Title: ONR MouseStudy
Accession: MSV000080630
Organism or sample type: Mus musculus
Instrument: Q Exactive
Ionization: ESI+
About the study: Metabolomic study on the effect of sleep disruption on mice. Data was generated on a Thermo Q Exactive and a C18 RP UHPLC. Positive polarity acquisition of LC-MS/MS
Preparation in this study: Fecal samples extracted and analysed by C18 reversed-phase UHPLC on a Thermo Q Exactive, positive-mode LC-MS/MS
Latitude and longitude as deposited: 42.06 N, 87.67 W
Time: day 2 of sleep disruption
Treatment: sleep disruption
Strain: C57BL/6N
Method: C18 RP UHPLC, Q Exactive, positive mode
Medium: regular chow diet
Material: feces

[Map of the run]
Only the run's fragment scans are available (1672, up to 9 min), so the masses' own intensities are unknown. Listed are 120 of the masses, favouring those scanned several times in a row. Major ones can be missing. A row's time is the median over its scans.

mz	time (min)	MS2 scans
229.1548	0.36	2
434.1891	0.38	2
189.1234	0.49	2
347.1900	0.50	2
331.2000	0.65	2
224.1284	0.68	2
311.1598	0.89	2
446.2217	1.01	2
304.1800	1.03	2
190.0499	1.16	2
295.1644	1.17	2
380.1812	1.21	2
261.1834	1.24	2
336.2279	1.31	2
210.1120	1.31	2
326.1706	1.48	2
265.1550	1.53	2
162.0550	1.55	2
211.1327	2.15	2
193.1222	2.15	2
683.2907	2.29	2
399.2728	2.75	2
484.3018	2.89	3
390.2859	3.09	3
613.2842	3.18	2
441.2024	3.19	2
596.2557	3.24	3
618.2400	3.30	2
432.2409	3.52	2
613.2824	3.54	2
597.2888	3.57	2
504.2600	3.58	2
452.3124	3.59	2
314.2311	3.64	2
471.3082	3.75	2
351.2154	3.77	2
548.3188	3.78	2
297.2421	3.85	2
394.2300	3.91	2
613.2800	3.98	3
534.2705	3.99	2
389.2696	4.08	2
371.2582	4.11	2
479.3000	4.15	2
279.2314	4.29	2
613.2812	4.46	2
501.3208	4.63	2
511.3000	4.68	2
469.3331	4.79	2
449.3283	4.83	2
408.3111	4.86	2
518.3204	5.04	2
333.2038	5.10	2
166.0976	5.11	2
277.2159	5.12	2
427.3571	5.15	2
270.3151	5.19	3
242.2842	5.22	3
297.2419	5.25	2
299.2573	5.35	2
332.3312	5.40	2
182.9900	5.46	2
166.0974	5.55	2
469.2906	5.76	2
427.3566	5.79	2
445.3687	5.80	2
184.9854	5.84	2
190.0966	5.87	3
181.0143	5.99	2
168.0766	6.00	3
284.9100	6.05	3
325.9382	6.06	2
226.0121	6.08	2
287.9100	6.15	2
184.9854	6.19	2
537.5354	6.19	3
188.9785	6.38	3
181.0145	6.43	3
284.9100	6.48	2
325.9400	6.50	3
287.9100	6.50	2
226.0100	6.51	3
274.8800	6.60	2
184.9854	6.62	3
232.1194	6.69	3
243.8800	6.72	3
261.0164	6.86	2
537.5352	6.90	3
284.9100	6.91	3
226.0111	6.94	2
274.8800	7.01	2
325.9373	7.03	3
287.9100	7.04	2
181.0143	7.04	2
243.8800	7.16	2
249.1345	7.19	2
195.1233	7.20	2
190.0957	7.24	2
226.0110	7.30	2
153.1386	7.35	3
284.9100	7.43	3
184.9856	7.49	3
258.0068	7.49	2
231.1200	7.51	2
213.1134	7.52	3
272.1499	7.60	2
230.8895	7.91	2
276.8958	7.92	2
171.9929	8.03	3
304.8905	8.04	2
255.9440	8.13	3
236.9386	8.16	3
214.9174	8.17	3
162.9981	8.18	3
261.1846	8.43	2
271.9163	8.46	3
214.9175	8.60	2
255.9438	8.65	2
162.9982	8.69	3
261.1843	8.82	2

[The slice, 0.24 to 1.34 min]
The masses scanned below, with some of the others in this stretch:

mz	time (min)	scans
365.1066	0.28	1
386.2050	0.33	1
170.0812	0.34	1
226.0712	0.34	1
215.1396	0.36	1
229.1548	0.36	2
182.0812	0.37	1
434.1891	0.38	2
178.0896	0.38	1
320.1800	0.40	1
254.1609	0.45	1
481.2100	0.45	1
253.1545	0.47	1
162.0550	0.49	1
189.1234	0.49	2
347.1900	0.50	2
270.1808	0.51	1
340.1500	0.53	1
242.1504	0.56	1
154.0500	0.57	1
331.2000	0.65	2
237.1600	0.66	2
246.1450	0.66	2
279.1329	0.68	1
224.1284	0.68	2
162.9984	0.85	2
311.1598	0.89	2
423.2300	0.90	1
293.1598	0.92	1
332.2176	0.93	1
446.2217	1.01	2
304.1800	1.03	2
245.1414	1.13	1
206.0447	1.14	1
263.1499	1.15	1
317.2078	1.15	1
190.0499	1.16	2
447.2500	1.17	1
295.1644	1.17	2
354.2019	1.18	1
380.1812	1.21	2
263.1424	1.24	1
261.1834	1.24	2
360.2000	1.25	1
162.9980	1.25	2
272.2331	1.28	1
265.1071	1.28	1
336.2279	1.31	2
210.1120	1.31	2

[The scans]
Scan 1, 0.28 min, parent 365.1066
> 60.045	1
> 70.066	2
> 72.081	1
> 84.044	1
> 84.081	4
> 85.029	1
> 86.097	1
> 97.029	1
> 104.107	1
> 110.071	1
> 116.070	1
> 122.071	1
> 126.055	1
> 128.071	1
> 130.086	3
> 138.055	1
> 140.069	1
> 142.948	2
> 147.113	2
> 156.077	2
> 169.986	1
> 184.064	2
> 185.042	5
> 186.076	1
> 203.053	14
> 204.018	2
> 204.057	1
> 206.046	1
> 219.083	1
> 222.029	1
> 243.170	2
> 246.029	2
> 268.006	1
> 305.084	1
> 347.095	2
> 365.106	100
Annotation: Ranked ion formulas (unconfirmed): C19H17N4O2S+ 0.32. Precursor loses H2O to 347.095, C6H10O5 to 203.053, C6H12O6 to 185.042. Small ions: 116.070 C5H10NO2+, 104.107 C5H14NO+, 86.097 C5H12N+, 85.029 C4H5O2+, 84.081 C5H10N+, 84.044 C4H6NO+, 72.081 C4H10N+, 70.066 C4H8N+, 60.045 C2H6NO+. Commonly read as 84.081 (lysine or pipecolate immonium), though other structures fit.

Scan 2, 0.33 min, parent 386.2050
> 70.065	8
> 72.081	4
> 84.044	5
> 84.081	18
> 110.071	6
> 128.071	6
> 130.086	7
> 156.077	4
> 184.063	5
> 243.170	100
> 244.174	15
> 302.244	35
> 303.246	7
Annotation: Small ions: 84.081 C5H10N+, 84.044 C4H6NO+, 70.065 C4H8N+. Commonly read as 84.081 (lysine or pipecolate immonium), though other structures fit.

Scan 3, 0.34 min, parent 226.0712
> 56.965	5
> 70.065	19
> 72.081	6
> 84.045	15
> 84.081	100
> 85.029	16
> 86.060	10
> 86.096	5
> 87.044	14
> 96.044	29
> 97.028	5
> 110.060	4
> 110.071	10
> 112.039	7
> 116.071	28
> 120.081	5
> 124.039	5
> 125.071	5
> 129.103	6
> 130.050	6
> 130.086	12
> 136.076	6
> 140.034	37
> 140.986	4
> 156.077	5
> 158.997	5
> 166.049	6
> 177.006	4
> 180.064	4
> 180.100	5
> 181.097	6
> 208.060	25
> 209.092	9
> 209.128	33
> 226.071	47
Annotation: The ion is C10H12NO5+.

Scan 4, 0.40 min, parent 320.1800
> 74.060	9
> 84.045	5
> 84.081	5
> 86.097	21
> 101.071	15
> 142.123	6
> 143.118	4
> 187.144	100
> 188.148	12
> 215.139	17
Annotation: Ion C13H26N3O6+, likely [M+H]+ of C13H25N3O6; structure open. Estimated probability 0.99.
Ranked candidates for C13H25N3O6 [M+H]+:
Thr-Leu-Ser, CC(C)CC(NC(=O)C(N)C(C)O)C(=O)NC(CO)C(=O)O: 0.06
Thr-Ile-Ser, CCC(C)C(NC(=O)C(N)C(C)O)C(=O)NC(CO)C(=O)O: 0.04
none of these: 0.90
Peaks:
74.060 = C3H8NO+
84.045 = C4H6NO+
84.081 = C5H10N+
86.097 = C5H12N+
101.071 = C4H9N2O+
142.123 = C8H16NO+
143.118 = C7H15N2O+
187.144 = C9H19N2O2+
215.139 = C10H19N2O3+

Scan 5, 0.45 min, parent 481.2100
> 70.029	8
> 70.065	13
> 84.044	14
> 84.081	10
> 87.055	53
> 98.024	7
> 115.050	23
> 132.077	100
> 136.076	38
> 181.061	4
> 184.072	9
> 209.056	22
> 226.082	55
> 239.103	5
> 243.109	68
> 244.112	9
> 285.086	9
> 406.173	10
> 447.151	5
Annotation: Small ions: 98.024 C4H4NO2+, 87.055 C3H7N2O+, 84.081 C5H10N+, 84.044 C4H6NO+, 70.065 C4H8N+, 70.029 C3H4NO+.

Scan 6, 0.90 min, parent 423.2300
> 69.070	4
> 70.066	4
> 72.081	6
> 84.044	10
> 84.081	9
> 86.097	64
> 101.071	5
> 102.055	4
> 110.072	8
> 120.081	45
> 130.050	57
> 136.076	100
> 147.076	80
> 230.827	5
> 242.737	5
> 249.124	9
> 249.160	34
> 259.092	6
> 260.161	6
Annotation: Ranked ion formulas (unconfirmed): C22H35N2O4S+ 0.09. Small ions: 130.050 C5H8NO3+, 120.081 C8H10N+, 86.097 C5H12N+, 84.081 C5H10N+, 84.044 C4H6NO+, 72.081 C4H10N+. Commonly read as 120.081 (phenylalanine immonium), 86.097 (leucine or isoleucine immonium), though other structures fit.

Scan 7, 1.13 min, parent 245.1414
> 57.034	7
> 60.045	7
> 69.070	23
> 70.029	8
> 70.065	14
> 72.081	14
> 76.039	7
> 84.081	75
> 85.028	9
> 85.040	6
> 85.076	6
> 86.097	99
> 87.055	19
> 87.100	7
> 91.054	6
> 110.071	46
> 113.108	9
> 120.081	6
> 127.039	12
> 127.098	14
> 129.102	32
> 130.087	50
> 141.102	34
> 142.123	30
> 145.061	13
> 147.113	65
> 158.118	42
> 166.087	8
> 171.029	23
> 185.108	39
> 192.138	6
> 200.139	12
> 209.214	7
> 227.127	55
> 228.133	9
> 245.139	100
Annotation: Small ions: 120.081 C8H10N+, 113.108 C6H13N2+, 87.055 C3H7N2O+, 86.097 C5H12N+, 85.076 C4H9N2+, 85.040 C3H5N2O+, 84.081 C5H10N+, 72.081 C4H10N+, 70.065 C4H8N+, 70.029 C3H4NO+, 69.070 C5H9+, 60.045 C2H6NO+, 57.034 C3H5O+. Commonly read as 86.097 (leucine or isoleucine immonium), 84.081 (lysine or pipecolate immonium), though other structures fit.

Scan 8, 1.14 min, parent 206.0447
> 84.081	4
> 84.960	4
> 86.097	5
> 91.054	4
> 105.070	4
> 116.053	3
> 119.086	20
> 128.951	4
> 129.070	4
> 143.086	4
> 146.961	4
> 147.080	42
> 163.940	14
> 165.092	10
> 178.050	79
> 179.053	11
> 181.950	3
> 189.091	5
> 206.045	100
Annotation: Likely xanthurenic acid, O=C(O)c1cc(O)c2cccc(O)c2n1 (C10H7NO4, [M+H]+).

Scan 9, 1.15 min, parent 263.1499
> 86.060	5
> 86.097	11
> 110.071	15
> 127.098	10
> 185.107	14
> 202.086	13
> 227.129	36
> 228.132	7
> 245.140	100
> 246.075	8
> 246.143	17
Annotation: Ranked ion formulas (unconfirmed): C13H19N4O2+ 0.62. The first would be C13H18N4O2 as [M+H]+. Under C13H19N4O2+: assigned product ions: 245.140 C13H17N4O+, 227.129 C13H15N4+, 202.086 C12H12NO2+, 185.107 C12H13N2+, 127.098 C5H11N4+, 110.071 C5H8N3+, 86.097 C5H12N+, 86.060 C4H8NO+. Precursor loses H2O to 245.140, 2 H2O to 227.129.

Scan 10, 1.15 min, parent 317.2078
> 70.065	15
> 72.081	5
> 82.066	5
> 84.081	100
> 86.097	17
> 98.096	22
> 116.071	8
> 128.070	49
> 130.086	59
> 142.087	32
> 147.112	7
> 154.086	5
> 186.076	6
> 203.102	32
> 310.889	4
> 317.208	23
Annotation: Ion C15H29N2O5+, likely [M+H]+ of C15H28N2O5; structure open. Estimated probability 0.87.
Peaks:
70.065 = C4H8N+
72.081 = C4H10N+
82.066 = C5H8N+
84.081 = C5H10N+
86.097 = C5H12N+
98.096 = C6H12N+
116.071 = C5H10NO2+
128.070 = C6H10NO2+
130.086 = C6H12NO2+
142.087 = C7H12NO2+
147.112 = C6H15N2O2+
154.086 = C8H12NO2+
186.076 = C8H12NO4+
203.102 = C8H15N2O4+
317.208 = C15H29N2O5+ precursor

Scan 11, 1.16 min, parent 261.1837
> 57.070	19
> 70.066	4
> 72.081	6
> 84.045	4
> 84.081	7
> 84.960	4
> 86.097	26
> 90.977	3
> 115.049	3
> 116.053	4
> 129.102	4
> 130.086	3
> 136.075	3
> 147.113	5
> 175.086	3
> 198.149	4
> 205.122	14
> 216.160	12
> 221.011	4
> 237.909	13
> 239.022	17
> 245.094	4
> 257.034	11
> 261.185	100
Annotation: Precursor loses C4H8 to 205.122. Small ions: 86.097 C5H12N+, 84.081 C5H10N+, 72.081 C4H10N+, 70.066 C4H8N+, 57.070 C4H9+. Commonly read as 86.097 (leucine or isoleucine immonium), 84.081 (lysine or pipecolate immonium), though other structures fit.

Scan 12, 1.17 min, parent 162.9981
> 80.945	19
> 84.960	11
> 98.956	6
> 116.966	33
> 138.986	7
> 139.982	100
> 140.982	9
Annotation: Likely inorganic or metal-containing ion. Estimated probability 0.80.

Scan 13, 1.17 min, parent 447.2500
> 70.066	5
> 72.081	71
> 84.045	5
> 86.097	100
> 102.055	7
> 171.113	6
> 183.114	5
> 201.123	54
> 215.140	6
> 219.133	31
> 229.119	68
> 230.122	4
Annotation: Ranked ion formulas (unconfirmed): C24H35N2O6+ 0.09. Small ions: 102.055 C4H8NO2+, 86.097 C5H12N+, 84.045 C4H6NO+, 72.081 C4H10N+. Commonly read as 86.097 (leucine or isoleucine immonium), though other structures fit.

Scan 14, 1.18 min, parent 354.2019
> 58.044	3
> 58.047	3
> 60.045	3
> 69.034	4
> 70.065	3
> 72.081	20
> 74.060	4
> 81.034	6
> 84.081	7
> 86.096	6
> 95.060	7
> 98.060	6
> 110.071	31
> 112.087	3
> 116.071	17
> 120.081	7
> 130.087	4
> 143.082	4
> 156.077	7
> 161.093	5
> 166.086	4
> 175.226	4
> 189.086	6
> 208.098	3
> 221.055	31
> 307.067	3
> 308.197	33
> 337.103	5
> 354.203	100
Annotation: Best ion formula, uncertain: C17H28N3O5+. A better scan would help confirm this. Estimated probability 0.68.
Peaks:
60.045 = C2H6NO+
69.034 = C4H5O+
70.065 = C4H8N+
72.081 = C4H10N+
74.060 = C3H8NO+
81.034 = C5H5O+
84.081 = C5H10N+
86.096 = C5H12N+
95.060 = C5H7N2+
98.060 = C5H8NO+
110.071 = C5H8N3+
112.087 = C5H10N3+
116.071 = C5H10NO2+
120.081 = C8H10N+
130.087 = C6H12NO2+
143.082 = C6H11N2O2+
156.077 = C6H10N3O2+
161.093 = C6H13N2O3+
166.086 = C9H12NO2+
189.086 = C7H13N2O4+
208.098 = C11H14NO3+
308.197 = C16H26N3O3+ (CH2O2 lost)
354.203 = C17H28N3O5+ precursor

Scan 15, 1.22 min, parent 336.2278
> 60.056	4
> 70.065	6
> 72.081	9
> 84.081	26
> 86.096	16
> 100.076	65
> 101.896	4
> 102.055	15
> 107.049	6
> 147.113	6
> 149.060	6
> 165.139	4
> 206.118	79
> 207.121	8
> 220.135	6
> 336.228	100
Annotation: Ion C18H30N3O3+, likely [M+H]+ of C18H29N3O3; structure open. Estimated probability 0.84.
Ranked candidates for C18H29N3O3 [M+H]+:
CC(=O)NCCCNCCCCNC(=O)CCc1ccc(O)cc1 (in silico): 0.09
CC(=O)NCCCCNCCCNC(=O)CCc1ccc(O)cc1 (in silico): 0.07
none of these: 0.84
Peaks:
70.065 = C4H8N+
72.081 = C4H10N+
84.081 = C5H10N+
86.096 = C5H12N+
100.076 = C5H10NO+
102.055 = C4H8NO2+
107.049 = C7H7O+
147.113 = C6H15N2O2+
149.060 = C9H9O2+
165.139 = C10H17N2+
206.118 = C12H16NO2+
220.135 = C13H18NO2+
336.228 = C18H30N3O3+ precursor

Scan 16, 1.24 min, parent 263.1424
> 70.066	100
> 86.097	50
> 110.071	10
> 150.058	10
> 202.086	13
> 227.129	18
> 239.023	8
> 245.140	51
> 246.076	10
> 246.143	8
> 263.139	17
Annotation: Likely Leu-met, CSCCC(NC(=O)C(N)CC(C)C)C(=O)O or a close isomer (C11H22N2O3S, [M+H]+). Estimated probability 0.74. Likely class: Carboxylic acids and derivatives.
Peaks:
70.066 = C4H8N+
86.097 = C5H12N+
150.058 = C5H12NO2S+

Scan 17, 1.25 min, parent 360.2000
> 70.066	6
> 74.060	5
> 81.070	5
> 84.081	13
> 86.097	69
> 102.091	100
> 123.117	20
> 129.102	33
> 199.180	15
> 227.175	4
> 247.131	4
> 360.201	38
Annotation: Ion C17H30NO7+, likely [M+H]+ of C17H29NO7; structure open. A better scan would help confirm this. Estimated probability 0.84.
Ranked candidates for C17H29NO7 [M+H]+:
CC1(C)CC(OC(=O)CC(CC(=O)O)C(=O)O)CC(C)(C)N1CCO (in silico): 0.11
none of these: 0.89
Peaks:
70.066 = C4H8N+
74.060 = C3H8NO+
81.070 = C6H9+
84.081 = C5H10N+
86.097 = C5H12N+
102.091 = C5H12NO+
123.117 = C9H15+
360.201 = C17H30NO7+ precursor

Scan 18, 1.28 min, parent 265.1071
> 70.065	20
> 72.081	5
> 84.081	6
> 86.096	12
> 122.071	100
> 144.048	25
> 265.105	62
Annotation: Small ions: 86.096 C5H12N+, 84.081 C5H10N+, 72.081 C4H10N+, 70.065 C4H8N+. Commonly read as 70.065 (proline immonium), though other structures fit.

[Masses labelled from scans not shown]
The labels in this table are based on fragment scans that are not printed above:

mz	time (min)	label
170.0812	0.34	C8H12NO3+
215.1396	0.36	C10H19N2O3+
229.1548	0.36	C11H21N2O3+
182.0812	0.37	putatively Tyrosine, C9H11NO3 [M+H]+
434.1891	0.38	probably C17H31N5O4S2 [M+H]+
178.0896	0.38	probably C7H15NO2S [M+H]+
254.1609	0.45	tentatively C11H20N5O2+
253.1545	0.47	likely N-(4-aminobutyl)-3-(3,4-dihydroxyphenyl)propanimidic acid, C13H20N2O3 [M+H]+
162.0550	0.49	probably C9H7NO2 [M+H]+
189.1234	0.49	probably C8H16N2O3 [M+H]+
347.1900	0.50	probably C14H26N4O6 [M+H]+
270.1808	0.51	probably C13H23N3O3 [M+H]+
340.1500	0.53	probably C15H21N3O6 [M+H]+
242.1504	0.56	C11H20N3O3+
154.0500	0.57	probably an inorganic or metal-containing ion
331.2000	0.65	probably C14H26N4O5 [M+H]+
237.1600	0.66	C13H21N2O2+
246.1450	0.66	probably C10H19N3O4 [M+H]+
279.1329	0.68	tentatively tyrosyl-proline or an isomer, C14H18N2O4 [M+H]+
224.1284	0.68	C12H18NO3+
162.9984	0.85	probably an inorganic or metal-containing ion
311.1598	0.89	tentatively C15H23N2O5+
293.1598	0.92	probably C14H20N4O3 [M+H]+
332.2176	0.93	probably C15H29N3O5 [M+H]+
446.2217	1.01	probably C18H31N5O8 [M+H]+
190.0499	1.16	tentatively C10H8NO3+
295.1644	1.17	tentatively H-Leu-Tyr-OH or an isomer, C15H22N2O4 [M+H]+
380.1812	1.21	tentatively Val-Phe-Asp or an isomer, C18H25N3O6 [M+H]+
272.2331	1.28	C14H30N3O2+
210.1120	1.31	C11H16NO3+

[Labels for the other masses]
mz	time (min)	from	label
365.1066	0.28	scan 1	unassigned
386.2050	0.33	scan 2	unassigned
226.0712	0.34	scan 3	probably C10H12NO5+
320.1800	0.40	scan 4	probably C13H25N3O6 [M+H]+
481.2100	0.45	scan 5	unassigned
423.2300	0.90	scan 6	unassigned
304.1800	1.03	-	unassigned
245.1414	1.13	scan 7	unassigned
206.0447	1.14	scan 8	likely xanthurenic acid, C10H7NO4 [M+H]+
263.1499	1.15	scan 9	unassigned
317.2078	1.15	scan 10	probably C15H28N2O5 [M+H]+
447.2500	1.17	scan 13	unassigned
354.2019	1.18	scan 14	tentatively C17H28N3O5+
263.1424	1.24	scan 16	likely Leu-met or an isomer, C11H22N2O3S [M+H]+
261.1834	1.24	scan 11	unassigned
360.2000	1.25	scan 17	probably C17H29NO7 [M+H]+
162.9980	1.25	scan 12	probably an inorganic or metal-containing ion
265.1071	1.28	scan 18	unassigned
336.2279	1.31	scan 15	probably C18H29N3O3 [M+H]+